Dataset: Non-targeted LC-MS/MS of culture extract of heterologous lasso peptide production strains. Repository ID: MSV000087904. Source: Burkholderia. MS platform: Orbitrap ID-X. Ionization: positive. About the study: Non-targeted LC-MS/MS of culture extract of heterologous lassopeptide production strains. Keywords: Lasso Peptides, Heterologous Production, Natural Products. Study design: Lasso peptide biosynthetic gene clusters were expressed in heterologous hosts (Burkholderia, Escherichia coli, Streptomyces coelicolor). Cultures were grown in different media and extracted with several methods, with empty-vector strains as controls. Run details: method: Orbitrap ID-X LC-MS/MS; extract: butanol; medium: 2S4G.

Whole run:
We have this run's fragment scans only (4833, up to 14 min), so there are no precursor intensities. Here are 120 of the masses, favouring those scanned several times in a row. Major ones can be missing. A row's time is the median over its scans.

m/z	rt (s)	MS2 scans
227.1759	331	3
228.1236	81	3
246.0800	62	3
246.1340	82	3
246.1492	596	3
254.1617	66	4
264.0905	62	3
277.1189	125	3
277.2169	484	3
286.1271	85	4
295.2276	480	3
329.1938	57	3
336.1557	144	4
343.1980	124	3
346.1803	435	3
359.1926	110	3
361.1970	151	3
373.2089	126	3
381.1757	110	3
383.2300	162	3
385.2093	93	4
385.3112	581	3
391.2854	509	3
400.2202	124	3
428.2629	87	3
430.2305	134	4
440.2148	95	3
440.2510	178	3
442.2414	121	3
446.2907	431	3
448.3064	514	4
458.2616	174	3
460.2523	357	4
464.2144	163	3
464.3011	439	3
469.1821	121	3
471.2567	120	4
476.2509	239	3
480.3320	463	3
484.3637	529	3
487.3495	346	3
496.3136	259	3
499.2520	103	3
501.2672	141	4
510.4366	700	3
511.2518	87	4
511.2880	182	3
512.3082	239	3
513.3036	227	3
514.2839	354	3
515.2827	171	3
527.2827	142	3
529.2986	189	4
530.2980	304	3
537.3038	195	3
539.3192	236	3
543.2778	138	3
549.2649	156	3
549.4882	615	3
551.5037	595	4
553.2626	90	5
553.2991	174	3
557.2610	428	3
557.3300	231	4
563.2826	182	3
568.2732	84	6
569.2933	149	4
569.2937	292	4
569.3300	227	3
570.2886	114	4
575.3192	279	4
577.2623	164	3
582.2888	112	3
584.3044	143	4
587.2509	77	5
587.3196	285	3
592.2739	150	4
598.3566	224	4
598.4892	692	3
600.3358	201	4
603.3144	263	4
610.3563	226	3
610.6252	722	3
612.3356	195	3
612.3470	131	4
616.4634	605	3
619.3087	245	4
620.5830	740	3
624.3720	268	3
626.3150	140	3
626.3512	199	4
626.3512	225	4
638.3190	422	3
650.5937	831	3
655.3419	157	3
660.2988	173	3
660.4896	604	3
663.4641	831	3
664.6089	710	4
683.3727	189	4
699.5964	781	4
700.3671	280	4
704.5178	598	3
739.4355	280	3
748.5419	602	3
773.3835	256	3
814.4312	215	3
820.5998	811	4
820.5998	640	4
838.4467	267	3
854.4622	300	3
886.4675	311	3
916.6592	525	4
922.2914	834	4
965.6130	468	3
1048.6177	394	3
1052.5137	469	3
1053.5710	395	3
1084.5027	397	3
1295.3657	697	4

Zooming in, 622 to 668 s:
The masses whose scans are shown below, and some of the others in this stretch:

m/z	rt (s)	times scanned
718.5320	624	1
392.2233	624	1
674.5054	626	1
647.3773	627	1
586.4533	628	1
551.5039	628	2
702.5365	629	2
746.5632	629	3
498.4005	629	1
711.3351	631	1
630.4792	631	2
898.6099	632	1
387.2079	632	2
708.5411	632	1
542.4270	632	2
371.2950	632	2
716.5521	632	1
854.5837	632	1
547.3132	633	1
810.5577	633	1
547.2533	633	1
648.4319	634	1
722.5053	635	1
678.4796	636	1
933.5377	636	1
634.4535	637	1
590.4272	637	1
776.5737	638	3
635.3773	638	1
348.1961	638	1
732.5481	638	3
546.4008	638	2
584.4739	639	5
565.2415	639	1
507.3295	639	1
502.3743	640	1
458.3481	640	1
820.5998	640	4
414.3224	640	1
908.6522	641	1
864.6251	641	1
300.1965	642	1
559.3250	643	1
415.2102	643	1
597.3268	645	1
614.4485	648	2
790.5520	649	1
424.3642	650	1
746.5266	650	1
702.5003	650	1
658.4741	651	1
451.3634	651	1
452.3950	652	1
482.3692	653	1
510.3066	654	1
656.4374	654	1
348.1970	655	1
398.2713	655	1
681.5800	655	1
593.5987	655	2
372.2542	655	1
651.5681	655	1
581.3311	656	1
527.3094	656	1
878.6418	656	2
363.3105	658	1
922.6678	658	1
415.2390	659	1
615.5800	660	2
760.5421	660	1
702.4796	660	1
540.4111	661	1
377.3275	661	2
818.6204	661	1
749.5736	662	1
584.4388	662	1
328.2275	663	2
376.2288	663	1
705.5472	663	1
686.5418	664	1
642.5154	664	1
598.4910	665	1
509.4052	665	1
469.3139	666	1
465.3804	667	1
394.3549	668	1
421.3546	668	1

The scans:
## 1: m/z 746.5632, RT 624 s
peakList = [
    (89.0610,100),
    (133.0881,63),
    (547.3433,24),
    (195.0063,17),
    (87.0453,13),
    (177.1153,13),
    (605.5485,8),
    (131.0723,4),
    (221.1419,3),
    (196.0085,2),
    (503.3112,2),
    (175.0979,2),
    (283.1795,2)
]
Ion formula probably C37H80NO13+. A better scan would help confirm this.

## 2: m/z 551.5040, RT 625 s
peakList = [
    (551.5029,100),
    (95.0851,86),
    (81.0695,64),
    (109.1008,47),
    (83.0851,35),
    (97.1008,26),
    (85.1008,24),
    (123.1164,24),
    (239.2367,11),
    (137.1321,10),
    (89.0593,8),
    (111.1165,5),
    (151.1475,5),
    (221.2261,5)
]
Ion formula probably C35H67O4+. Estimated probability 0.70. Likely class: Glycerolipids.
Peak assignments: 81.0695: C6H9+; 83.0851: C6H11+; 85.1008: C6H13+; 95.0851: C7H11+; 97.1008: C7H13+; 109.1008: C8H13+; 111.1165: C8H15+; 123.1164: C9H15+; 137.1321: C10H17+; 151.1475: C11H19+; 221.2261: C16H29+; 239.2367: C16H31O+; 551.5029: C35H67O4+ precursor

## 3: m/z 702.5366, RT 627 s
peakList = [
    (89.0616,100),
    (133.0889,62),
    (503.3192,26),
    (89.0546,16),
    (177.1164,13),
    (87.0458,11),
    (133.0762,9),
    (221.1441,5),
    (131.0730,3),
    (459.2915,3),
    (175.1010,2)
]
Ion formula probably C35H76NO12+. Some main peaks are unassigned, so the spectrum may be mixed.

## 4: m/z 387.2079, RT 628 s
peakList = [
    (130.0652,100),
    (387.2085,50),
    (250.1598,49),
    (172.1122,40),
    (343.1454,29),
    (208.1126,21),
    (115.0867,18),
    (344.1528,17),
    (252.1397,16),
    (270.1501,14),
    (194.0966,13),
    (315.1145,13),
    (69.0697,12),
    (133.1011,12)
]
Ion formula probably C25H27N2O2+. Estimated probability 0.58.
Peak assignments: 69.0697: C5H9+; 115.0867: C5H11N2O+; 130.0652: C9H8N+; 133.1011: C10H13+; 172.1122: C12H14N+; 194.0966: C14H12N+; 208.1126: C15H14N+; 250.1598: C18H20N+; 270.1501: C17H20NO2+; 343.1454: C22H19N2O2+ (loss of C3H8); 344.1528: C22H20N2O2+•; 387.2085: C25H27N2O2+ precursor
Candidates for C25H26N2O2 [M+H]+, with the chance of each: CC1(C)c2c(ccc3ccccc23)N(CCC(=O)O)C1C=CNc1ccccc1, p=0.21; [(E)-7-phenyl-7-pyridin-3-ylhept-6-enyl] N-phenylcarbamate, O=C(Nc1ccccc1)OCCCCCC=C(c1ccccc1)c1cccnc1, p=0.11; something else, p=0.68

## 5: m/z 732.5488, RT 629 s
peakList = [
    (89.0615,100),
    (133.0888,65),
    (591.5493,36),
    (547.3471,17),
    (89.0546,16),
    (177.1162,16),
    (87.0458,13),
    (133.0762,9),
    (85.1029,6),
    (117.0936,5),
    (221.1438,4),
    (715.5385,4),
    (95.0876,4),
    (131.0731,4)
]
Ion formula probably C36H78NO13+. A better scan would help confirm this. Some main peaks are unassigned, so the spectrum may be mixed.

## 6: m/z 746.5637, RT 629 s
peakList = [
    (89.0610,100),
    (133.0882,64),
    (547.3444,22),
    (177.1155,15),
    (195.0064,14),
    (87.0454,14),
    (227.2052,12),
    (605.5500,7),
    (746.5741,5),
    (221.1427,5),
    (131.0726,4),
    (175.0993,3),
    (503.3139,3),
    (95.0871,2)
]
Ion formula probably C37H80NO13+. A better scan would help confirm this.

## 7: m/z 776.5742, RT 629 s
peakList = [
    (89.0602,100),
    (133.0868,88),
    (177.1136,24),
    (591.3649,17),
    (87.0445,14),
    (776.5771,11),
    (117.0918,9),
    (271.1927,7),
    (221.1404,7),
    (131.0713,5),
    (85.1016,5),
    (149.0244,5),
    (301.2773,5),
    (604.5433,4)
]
Ion formula probably C38H82NO14+. Estimated probability 0.50. Likely class: Organooxygen compounds.
Peak assignments: 85.1016: C6H13+; 87.0445: C4H7O2+; 89.0602: C4H9O2+; 117.0918: C6H13O2+; 131.0713: C6H11O3+; 133.0868: C6H13O3+; 149.0244: C8H5O3+; 776.5771: C38H82NO14+ precursor
Candidates for C38H78O14 [M+NH4]+, with the chance of each: CCCCCCCCCCCCOCCOCCOCCOCCOCCOCCOCCOCCOCCOCCOCCOCCOCCO, p=0.42; something else, p=0.58

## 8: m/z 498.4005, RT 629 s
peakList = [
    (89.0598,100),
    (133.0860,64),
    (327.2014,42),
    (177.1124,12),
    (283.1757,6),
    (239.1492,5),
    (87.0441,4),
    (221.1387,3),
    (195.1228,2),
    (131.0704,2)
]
[M+NH4]+ of C25H52O8; a weak lead is CCCCCCCCCCCOCCOCCOCCOCCOCCOCCOCCO or something close to it. Estimated probability 0.67. Likely class: Organooxygen compounds.
Peak assignments: 89.0598: C4H9O2+; 133.0860: C6H13O3+; 177.1124: C8H17O4+; 239.1492: C10H23O6+; 283.1757: C12H27O7+; 327.2014: C14H31O8+

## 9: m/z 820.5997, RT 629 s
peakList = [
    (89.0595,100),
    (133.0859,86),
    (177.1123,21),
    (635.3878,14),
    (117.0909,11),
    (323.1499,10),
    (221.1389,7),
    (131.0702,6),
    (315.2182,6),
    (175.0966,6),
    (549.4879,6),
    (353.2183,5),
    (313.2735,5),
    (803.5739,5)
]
Fragments with one fitting formula: 133.0859 C6H13O3+, 131.0702 C6H11O3+, 117.0909 C6H13O2+, 89.0595 C4H9O2+. Possible markers: 133.0859 (polyethylene glycol unit), 89.0595 (polyethylene glycol unit). No formula scored well. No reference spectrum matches.

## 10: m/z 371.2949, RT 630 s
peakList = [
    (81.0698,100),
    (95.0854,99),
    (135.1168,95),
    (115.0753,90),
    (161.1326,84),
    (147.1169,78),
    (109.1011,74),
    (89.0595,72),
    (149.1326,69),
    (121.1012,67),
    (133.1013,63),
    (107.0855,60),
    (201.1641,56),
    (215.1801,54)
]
Fragments with one fitting formula: 161.1326 C12H17+, 149.1326 C11H17+, 147.1169 C11H15+, 135.1168 C10H15+, 133.1013 C10H13+, 121.1012 C9H13+, 115.0753 C6H11O2+, 109.1011 C8H13+, 107.0855 C8H11+, 95.0854 C7H11+, 89.0595 C4H9O2+, 81.0698 C6H9+. Possible markers: 89.0595 (polyethylene glycol unit). No formula scored well. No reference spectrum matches. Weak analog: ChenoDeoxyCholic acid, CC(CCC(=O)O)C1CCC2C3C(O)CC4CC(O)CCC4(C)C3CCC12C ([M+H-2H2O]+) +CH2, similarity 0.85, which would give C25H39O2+.

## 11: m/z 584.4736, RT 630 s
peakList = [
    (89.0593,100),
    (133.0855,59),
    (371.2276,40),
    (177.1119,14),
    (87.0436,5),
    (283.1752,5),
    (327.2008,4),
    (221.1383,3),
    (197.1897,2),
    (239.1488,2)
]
[M+NH4]+ of C30H62O9; a weak lead is CCCCCCCCCCCCCCOCCOCCOCCOCCOCCOCCOCCOCCO or something close to it. Estimated probability 0.60. Likely class: Organooxygen compounds.
Peak assignments: 87.0436: C4H7O2+; 89.0593: C4H9O2+; 133.0855: C6H13O3+; 177.1119: C8H17O4+; 283.1752: C12H27O7+; 371.2276: C16H35O9+

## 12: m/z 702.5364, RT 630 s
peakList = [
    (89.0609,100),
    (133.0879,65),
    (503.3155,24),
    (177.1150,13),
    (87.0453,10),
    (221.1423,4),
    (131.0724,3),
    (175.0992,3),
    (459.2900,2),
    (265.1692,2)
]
Ion formula probably C35H76NO12+.

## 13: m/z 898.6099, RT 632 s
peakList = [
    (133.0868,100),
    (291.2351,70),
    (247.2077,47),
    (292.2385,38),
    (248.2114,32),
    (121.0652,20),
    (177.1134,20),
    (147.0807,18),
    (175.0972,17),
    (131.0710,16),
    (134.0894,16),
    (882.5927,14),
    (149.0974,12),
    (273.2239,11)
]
Fragments with one fitting formula: 131.0710 C6H11O3+, 121.0652 C8H9O+. No formula scored well. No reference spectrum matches.

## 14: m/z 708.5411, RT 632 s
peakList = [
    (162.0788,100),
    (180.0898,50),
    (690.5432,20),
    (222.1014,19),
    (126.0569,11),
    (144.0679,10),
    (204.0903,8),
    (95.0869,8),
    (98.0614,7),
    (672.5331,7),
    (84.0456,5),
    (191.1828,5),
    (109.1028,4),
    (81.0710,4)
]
Ion formula C41H74NO8+; adduct and structure open. Some main peaks are unassigned, so the spectrum may be mixed.

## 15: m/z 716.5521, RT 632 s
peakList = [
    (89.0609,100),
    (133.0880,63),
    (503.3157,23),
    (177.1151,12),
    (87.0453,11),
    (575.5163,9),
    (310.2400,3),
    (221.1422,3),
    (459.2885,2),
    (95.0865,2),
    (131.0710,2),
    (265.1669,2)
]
Ion formula probably C36H78NO12+. This spectrum alone may not be enough to confirm it.

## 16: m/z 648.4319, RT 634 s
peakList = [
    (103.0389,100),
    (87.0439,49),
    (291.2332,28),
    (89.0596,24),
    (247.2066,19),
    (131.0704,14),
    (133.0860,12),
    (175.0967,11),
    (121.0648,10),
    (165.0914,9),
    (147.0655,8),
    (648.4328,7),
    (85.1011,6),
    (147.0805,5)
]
Likely formula C33H58O11 ([M+NH4]+, ion C33H62NO11+). Estimated probability 0.97. Likely class: Phenol ethers.
Peak assignments: 85.1011: C6H13+; 87.0439: C4H7O2+; 89.0596: C4H9O2+; 103.0389: C4H7O3+; 121.0648: C8H9O+; 131.0704: C6H11O3+; 133.0860: C6H13O3+; 147.0655: C6H11O4+; 147.0805: C10H11O+; 165.0914: C10H13O2+; 175.0967: C8H15O4+; 247.2066: C17H27O+; 291.2332: C19H31O2+; 648.4328: C33H62NO11+ precursor
Candidates for C33H58O11 [M+NH4]+, with the chance of each: CCCCCCCCCc1ccc(OCCOCCOCCOCCOCCOCCOCCOCCOCC(=O)O)cc1 (in silico), p=0.11; CCC(C)CCC(CC)c1ccc(OCCOCCOCCOCCOCCOCCOCCOCCOCC(=O)O)cc1, p=0.05; something else, p=0.84

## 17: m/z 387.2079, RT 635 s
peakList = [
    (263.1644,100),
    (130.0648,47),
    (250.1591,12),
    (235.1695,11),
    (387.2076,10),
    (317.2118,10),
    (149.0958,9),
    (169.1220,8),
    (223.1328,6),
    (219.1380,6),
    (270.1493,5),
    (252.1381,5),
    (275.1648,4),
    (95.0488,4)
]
Best formula C22H27FN2O3 as [M+H]+; not identified further.
Peak assignments: 95.0488: C6H7O+; 130.0648: C9H8N+; 149.0958: C10H13O+; 169.1220: C10H17O2+; 219.1380: C14H19O2+; 223.1328: C13H19O3+; 235.1695: C15H23O2+; 250.1591: C18H20N+; 252.1381: C17H18NO+; 263.1644: C16H23O3+; 275.1648: C17H23O3+; 387.2076: C22H28FN2O3+ precursor

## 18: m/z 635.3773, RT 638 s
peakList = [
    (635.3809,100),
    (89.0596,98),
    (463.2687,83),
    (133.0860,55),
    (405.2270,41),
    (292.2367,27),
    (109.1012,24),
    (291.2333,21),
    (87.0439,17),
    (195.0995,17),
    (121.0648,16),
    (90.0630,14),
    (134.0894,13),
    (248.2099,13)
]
Fragments with one fitting formula: 133.0860 C6H13O3+, 121.0648 C8H9O+, 109.1012 C8H13+, 89.0596 C4H9O2+, 87.0439 C4H7O2+. Possible markers: 133.0860 (polyethylene glycol unit), 89.0596 (polyethylene glycol unit). No formula scored well. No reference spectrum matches.

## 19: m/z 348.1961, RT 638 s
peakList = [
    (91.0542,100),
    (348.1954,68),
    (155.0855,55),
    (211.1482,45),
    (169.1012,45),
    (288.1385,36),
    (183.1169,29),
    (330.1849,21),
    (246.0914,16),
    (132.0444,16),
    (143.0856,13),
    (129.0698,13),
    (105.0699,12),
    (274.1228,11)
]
Ion formula C23H26NO2+; adduct and structure open. Estimated probability 0.98.
Peak assignments: 91.0542: C7H7+; 105.0699: C8H9+; 129.0698: C10H9+; 132.0444: C8H6NO+; 143.0856: C11H11+; 155.0855: C12H11+; 169.1012: C13H13+; 183.1169: C14H15+; 211.1482: C16H19+; 246.0914: C17H12NO+; 274.1228: C19H16NO+ (loss of C4H10O); 288.1385: C20H18NO+ (loss of C3H8O); 330.1849: C23H24NO+ (loss of H2O); 348.1954: C23H26NO2+ precursor

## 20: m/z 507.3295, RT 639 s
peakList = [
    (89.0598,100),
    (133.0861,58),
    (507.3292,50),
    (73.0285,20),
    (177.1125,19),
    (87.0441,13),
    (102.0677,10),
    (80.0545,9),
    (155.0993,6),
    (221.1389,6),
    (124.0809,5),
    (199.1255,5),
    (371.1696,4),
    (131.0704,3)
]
[M+Na]+ of C27H48O7; a weak lead is CCCCCCCCCc1ccc(OCCOCCOCCOCCOCCOCCO)cc1 or something close to it. Estimated probability 0.50. Likely class: Benzene and substituted derivatives. This ion alone may not settle the call.
Peak assignments: 73.0285: C3H5O2+; 87.0441: C4H7O2+; 507.3292: C27H48NaO7+ precursor

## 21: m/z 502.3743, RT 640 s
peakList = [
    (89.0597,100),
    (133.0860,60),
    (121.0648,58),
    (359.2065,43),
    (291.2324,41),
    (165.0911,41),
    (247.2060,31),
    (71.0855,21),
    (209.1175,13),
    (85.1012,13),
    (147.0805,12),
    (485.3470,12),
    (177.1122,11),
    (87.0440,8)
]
Appears at about the same time as scan 20, and together they fit one molecule, C27H48O7, as [M+Na]+ there and [M+NH4]+ here. The ion is then C27H52NO7+.
Peak assignments: 71.0855: C5H11+; 85.1012: C6H13+; 87.0440: C4H7O2+; 121.0648: C8H9O+; 147.0805: C10H11O+; 165.0911: C10H13O2+; 209.1175: C12H17O3+; 247.2060: C17H27O+; 359.2065: C18H31O7+; 485.3470: C27H49O7+ (loss of NH3)

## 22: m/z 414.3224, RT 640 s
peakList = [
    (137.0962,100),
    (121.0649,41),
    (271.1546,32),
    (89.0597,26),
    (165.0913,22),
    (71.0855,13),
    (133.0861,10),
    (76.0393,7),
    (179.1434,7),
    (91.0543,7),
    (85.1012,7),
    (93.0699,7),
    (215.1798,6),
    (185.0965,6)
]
Ion formula C23H44NO5+; adduct and structure open. Estimated probability 0.91.
Peak assignments: 71.0855: C5H11+; 76.0393: C2H6NO2+; 85.1012: C6H13+; 91.0543: C7H7+; 93.0699: C7H9+; 121.0649: C8H9O+; 137.0962: C9H13O+; 165.0913: C10H13O2+; 179.1434: C12H19O+; 185.0965: C13H13O+; 215.1798: C16H23+; 271.1546: C14H23O5+

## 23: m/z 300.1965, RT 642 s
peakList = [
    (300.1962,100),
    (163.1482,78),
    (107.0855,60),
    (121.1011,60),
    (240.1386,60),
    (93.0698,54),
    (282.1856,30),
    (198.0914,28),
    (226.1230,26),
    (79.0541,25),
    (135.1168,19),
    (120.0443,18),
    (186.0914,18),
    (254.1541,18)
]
Likely formula C19H25NO2 ([M+H]+, ion C19H26NO2+). Estimated probability 0.87.
Peak assignments: 79.0541: C6H7+; 93.0698: C7H9+; 107.0855: C8H11+; 120.0443: C7H6NO+; 121.1011: C9H13+; 135.1168: C10H15+; 163.1482: C12H19+; 186.0914: C12H12NO+; 198.0914: C13H12NO+; 226.1230: C15H16NO+ (loss of C4H10O); 240.1386: C16H18NO+ (loss of C3H8O); 254.1541: C17H20NO+ (loss of C2H6O); 282.1856: C19H24NO+ (loss of H2O); 300.1962: C19H26NO2+ precursor

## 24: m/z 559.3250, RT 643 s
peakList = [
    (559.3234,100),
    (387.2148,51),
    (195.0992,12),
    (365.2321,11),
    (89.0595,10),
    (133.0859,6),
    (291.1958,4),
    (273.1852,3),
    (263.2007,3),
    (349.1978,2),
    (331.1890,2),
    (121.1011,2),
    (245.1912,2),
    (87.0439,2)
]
Ion formula probably C30H48NaO8+. Estimated probability 0.51.
Peak assignments: 195.0992: C9H16NaO3+; 263.2007: C17H27O2+; 273.1852: C18H25O2+; 291.1958: C18H27O3+; 349.1978: C18H30NaO5+; 365.2321: C21H33O5+; 387.2148: C21H32NaO5+; 559.3234: C30H48NaO8+ precursor

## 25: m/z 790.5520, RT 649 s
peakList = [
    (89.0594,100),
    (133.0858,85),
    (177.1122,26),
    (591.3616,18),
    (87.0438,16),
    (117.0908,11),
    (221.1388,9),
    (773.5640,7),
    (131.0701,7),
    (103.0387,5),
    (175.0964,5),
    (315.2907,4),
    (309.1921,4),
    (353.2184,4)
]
Fragments with one fitting formula: 133.0858 C6H13O3+, 131.0701 C6H11O3+, 117.0908 C6H13O2+, 103.0387 C4H7O3+, 89.0594 C4H9O2+, 87.0438 C4H7O2+. Possible markers: 133.0858 (polyethylene glycol unit), 89.0594 (polyethylene glycol unit). No formula scored well. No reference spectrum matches.

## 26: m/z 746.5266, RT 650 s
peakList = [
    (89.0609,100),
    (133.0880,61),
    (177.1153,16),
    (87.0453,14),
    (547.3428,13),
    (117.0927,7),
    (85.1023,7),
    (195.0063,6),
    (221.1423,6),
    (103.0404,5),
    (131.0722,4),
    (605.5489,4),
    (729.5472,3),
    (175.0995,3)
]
Ion formula probably C36H76NO14+. This spectrum alone may not be enough to confirm it.

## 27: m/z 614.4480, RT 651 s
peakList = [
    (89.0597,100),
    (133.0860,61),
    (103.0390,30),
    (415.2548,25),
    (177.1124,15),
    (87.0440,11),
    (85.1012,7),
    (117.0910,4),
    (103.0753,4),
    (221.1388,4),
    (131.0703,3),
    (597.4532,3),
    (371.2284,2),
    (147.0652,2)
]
Level 3: related to the [M+NH4]+ ion of Polidocanol, CCCCCCCCCCCCOCCOCCOCCOCCOCCOCCOCCOCCOCCO, with +O -H2 (+13.9793 Da). 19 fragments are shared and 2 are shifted. Formula C30H60O11, [M+NH4]+. The formula is firmer than the structure.
Peak assignments: 85.1012: C6H13+; 87.0440: C4H7O2+; 89.0597: C4H9O2+; 103.0390: C4H7O3+; 117.0910: C6H13O2+; 131.0703: C6H11O3+; 133.0860: C6H13O3+; 147.0652: C6H11O4+; 177.1124: C8H17O4+; 221.1388: C10H21O5+; 371.2284: C16H35O9+; 415.2548: C18H39O10+

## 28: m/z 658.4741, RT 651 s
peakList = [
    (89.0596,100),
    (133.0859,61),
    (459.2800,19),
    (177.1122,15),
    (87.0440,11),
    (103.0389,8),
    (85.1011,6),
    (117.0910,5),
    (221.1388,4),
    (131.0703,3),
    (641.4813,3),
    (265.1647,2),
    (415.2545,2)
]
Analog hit: Polidocanol | CCCCCCCCCCCCOCCOCCOCCOCCOCCOCCOCCOCCOCCO | [M+NH4]+ | delta +58.0055 | +C2H2O2. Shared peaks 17, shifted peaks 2. Ion C32H68NO12+, neutral C32H64O12. Treat the relationship as a lead only.
Peak assignments: 85.1011: C6H13+; 87.0440: C4H7O2+; 89.0596: C4H9O2+; 103.0389: C4H7O3+; 117.0910: C6H13O2+; 131.0703: C6H11O3+; 133.0859: C6H13O3+; 177.1122: C8H17O4+; 221.1388: C10H21O5+; 265.1647: C12H25O6+; 415.2545: C18H39O10+

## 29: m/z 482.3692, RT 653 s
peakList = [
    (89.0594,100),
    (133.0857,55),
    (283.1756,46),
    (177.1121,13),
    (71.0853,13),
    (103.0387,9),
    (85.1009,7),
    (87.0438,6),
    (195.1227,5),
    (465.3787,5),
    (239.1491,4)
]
Likely formula C24H48O8 ([M+NH4]+, ion C24H52NO8+). Estimated probability 0.96.
Peak assignments: 71.0853: C5H11+; 85.1009: C6H13+; 87.0438: C4H7O2+; 89.0594: C4H9O2+; 103.0387: C4H7O3+; 133.0857: C6H13O3+; 177.1121: C8H17O4+; 195.1227: C8H19O5+; 239.1491: C10H23O6+; 283.1756: C12H27O7+

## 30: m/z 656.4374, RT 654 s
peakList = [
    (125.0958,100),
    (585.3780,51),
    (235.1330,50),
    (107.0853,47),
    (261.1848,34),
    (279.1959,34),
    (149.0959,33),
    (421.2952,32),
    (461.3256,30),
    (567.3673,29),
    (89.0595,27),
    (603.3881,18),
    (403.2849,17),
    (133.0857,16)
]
Likely formula C35H58O10 ([M+NH4]+, ion C35H62NO10+). Estimated probability 0.99.
Peak assignments: 107.0853: C8H11+; 125.0958: C8H13O+; 149.0959: C10H13O+; 235.1330: C14H19O3+; 261.1848: C17H25O2+; 279.1959: C17H27O3+; 403.2849: C25H39O4+; 421.2952: C25H41O5+; 461.3256: C28H45O5+; 567.3673: C35H51O6+; 585.3780: C35H53O7+; 603.3881: C35H55O8+ (loss of 2 H2O + NH3)

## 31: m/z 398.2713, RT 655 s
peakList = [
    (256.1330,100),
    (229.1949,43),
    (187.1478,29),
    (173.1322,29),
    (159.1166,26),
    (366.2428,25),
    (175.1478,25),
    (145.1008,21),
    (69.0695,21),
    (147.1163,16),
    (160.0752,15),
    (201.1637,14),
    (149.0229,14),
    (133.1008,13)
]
Fragments with one fitting formula: 173.1322 C13H17+, 159.1166 C12H15+, 147.1163 C11H15+, 145.1008 C11H13+, 133.1008 C10H13+, 69.0695 C5H9+. No formula scored well. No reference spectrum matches.

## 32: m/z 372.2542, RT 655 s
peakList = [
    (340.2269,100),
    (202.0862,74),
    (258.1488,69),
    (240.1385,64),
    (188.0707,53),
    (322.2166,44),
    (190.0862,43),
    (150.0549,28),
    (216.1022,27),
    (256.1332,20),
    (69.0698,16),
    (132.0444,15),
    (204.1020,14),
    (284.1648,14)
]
Ion formula probably C23H34NO3+. Estimated probability 0.82.
Peak assignments: 69.0698: C5H9+; 132.0444: C8H6NO+; 150.0549: C8H8NO2+; 188.0707: C11H10NO2+; 190.0862: C11H12NO2+; 202.0862: C12H12NO2+; 204.1020: C12H14NO2+; 216.1022: C13H14NO2+; 240.1385: C16H18NO+; 256.1332: C16H18NO2+; 258.1488: C16H20NO2+; 284.1648: C18H22NO2+ (loss of C5H12O); 322.2166: C22H28NO+; 340.2269: C22H30NO2+ (loss of CH4O)
Candidates for C23H33NO3 [M+H]+, with the chance of each: 3-methoxy-2-(12-oxotridecyl)-1H-quinolin-4-one, COc1c(CCCCCCCCCCCC(C)=O)[nH]c2ccccc2c1=O, p=0.18; something else, p=0.82

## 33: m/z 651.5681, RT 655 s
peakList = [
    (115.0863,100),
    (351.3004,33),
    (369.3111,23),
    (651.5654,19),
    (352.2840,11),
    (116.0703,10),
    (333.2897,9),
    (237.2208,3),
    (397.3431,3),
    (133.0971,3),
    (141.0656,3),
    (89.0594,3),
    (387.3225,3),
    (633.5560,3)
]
Likely formula C39H74N2O5 ([M+H]+, ion C39H75N2O5+). Estimated probability 0.99. Likely class: Carboxylic acids and derivatives.
Peak assignments: 115.0863: C5H11N2O+; 116.0703: C5H10NO2+; 333.2897: C21H37N2O+; 351.3004: C21H39N2O2+; 352.2840: C21H38NO3+; 369.3111: C21H41N2O3+; 651.5654: C39H75N2O5+ precursor
Candidates for C39H74N2O5 [M+H]+, with the chance of each: CCCCCCCCC=CCCCCCCCC(=O)OC(CCCCCCCCCCCCC)CC(=O)NC(CCCN)C(=O)O (in silico), p=0.09; CCCCCCCCC=CCCCCCCCC(=O)OC(CCCCCCCC)CCCCCCC(=O)NC(CCCN)C(=O)O, p=0.07; something else, p=0.84

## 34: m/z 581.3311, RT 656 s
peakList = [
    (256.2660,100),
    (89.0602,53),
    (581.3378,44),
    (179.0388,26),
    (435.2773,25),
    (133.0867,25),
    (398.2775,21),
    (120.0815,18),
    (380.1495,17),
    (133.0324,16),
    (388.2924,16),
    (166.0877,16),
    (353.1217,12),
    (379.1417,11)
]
Fragments with one fitting formula: 89.0602 C4H9O2+. Possible markers: 89.0602 (polyethylene glycol unit). No formula scored well. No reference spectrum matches.

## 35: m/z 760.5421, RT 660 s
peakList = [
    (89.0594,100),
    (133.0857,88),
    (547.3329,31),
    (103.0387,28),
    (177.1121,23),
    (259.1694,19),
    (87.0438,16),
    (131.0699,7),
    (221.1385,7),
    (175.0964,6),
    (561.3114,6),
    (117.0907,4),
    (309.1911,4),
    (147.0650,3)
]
Likely formula C37H74O14 ([M+NH4]+, ion C37H78NO14+). Estimated probability 0.93.
Peak assignments: 87.0438: C4H7O2+; 89.0594: C4H9O2+; 103.0387: C4H7O3+; 117.0907: C6H13O2+; 131.0699: C6H11O3+; 133.0857: C6H13O3+; 175.0964: C8H15O4+; 177.1121: C8H17O4+; 221.1385: C10H21O5+; 259.1694: C17H23O2+; 547.3329: C24H51O13+; 561.3114: C24H49O14+

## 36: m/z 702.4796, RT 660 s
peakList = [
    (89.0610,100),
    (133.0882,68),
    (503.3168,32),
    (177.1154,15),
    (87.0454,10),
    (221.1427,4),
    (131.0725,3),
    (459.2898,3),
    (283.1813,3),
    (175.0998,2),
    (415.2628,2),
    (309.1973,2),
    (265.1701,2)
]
Ion formula probably C37H68NO11+.

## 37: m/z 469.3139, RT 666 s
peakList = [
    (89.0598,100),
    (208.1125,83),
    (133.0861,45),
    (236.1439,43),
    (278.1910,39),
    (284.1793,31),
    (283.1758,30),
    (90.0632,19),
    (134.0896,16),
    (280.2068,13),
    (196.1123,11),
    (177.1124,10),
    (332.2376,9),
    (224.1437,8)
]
Fragments with one fitting formula: 133.0861 C6H13O3+, 89.0598 C4H9O2+. Possible markers: 133.0861 (polyethylene glycol unit), 89.0598 (polyethylene glycol unit). No formula scored well. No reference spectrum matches.

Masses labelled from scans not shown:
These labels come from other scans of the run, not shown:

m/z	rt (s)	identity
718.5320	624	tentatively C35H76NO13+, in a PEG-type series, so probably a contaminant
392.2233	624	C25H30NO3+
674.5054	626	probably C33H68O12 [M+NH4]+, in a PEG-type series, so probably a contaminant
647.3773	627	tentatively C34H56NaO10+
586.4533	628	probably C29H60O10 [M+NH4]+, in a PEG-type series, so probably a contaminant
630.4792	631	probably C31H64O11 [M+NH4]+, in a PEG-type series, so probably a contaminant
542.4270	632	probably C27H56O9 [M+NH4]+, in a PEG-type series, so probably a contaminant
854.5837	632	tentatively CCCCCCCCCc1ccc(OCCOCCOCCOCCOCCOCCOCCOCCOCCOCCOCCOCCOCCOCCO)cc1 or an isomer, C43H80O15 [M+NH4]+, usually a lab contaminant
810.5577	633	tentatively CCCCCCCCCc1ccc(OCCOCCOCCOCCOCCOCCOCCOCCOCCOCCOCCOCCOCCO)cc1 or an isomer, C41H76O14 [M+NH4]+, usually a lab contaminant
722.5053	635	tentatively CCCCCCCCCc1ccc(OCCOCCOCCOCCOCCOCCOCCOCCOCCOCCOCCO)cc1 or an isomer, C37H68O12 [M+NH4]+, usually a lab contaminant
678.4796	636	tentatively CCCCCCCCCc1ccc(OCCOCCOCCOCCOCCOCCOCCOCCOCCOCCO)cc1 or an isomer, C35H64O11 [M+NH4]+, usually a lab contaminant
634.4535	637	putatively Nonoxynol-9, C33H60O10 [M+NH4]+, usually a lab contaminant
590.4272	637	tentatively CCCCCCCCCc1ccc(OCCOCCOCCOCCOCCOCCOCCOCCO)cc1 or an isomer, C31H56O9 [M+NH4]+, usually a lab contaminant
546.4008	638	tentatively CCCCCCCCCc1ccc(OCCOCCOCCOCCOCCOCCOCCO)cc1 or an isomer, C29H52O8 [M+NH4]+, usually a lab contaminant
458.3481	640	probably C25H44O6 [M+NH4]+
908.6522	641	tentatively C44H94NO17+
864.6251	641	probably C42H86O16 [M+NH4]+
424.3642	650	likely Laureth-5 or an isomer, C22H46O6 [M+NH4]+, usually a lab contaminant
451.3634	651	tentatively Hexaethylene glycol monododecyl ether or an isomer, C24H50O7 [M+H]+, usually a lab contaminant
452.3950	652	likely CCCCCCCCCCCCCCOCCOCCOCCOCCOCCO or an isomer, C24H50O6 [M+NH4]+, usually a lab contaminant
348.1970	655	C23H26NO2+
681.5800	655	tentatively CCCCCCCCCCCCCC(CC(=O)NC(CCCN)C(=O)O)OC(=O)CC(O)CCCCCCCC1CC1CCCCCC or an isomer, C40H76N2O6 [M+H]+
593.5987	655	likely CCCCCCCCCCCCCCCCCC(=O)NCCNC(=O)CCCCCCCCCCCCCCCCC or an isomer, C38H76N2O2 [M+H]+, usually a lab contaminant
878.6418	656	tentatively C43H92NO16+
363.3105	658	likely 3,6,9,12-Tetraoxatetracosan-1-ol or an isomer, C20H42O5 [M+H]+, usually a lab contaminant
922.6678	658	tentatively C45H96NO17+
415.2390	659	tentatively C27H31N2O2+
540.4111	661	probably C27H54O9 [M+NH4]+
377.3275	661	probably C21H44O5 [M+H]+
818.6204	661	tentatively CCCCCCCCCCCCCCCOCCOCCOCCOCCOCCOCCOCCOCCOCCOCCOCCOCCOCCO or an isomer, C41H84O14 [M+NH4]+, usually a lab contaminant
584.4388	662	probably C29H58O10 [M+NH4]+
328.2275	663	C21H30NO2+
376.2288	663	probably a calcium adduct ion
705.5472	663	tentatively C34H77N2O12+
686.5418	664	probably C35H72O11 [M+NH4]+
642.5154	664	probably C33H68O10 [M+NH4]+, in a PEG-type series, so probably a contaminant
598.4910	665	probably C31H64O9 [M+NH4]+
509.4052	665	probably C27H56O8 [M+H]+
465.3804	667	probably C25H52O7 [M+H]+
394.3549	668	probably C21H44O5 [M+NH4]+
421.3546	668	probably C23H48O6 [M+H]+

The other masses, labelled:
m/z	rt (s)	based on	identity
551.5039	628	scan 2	tentatively C35H67O4+
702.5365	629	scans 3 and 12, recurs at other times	tentatively C35H76NO12+ (the spectrum may be mixed) (perhaps background, or a peak's tail)
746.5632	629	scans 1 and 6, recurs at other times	tentatively C37H80NO13+ (perhaps background, or a peak's tail)
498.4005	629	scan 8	tentatively CCCCCCCCCCCOCCOCCOCCOCCOCCOCCOCCO or an isomer, C25H52O8 [M+NH4]+, usually a lab contaminant
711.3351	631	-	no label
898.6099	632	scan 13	no label
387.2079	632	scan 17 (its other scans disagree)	probably C22H27FN2O3 [M+H]+
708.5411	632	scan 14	probably C41H74NO8+ (the spectrum may be mixed)
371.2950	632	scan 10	no label
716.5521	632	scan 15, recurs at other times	tentatively C36H78NO12+ (perhaps background, or a peak's tail)
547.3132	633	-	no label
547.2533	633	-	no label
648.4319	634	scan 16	probably C33H58O11 [M+NH4]+
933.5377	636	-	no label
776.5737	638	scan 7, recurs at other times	tentatively C38H82NO14+ (perhaps background, or a peak's tail)
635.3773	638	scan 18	no label
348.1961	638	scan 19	C23H26NO2+
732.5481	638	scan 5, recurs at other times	tentatively C36H78NO13+ (the spectrum may be mixed) (perhaps background, or a peak's tail)
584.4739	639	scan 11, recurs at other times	tentatively CCCCCCCCCCCCCCOCCOCCOCCOCCOCCOCCOCCOCCO or an isomer, C30H62O9 [M+NH4]+, usually a lab contaminant (perhaps background, or a peak's tail)
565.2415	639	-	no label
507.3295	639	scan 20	tentatively CCCCCCCCCc1ccc(OCCOCCOCCOCCOCCOCCO)cc1 or an isomer, C27H48O7 [M+Na]+, usually a lab contaminant
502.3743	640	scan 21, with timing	probably [M+NH4]+ of the molecule that gives 507.3295 (tentatively CCCCCCCCCc1ccc(OCCOCCOCCOCCOCCOCCO)cc1 or an isomer), usually a lab contaminant
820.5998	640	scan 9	no label
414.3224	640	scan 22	C23H44NO5+
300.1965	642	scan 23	probably C19H25NO2 [M+H]+
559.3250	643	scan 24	tentatively C30H48NaO8+
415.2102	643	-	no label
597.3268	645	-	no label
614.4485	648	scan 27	probably C30H60O11 [M+NH4]+
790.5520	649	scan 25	no label
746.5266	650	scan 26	tentatively C36H76NO14+
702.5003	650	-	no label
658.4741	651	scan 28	probably C32H64O12 [M+NH4]+
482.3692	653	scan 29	probably C24H48O8 [M+NH4]+
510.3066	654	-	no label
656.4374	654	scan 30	probably C35H58O10 [M+NH4]+
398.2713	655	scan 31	no label
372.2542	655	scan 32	tentatively C23H34NO3+
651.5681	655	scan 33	probably C39H74N2O5 [M+H]+
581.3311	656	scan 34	no label
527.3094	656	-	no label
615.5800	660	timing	probably [M+Na]+ of the molecule that gives 593.5987 (C38H76N2O2), usually a lab contaminant
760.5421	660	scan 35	probably C37H74O14 [M+NH4]+
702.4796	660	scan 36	tentatively C37H68NO11+
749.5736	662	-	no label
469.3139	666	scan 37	no label

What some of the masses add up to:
- At 639 s, 2 masses probably come from one molecule, tentatively CCCCCCCCCc1ccc(OCCOCCOCCOCCOCCOCCO)cc1 or an isomer (C27H48O7), usually a lab contaminant: 507.3295 [M+Na]+ and 502.3743 [M+NH4]+.
- At 655 s, 2 masses probably come from one molecule, likely CCCCCCCCCCCCCCCCCC(=O)NCCNC(=O)CCCCCCCCCCCCCCCCC or an isomer (C38H76N2O2), usually a lab contaminant: 593.5987 [M+H]+ and 615.5800 [M+Na]+.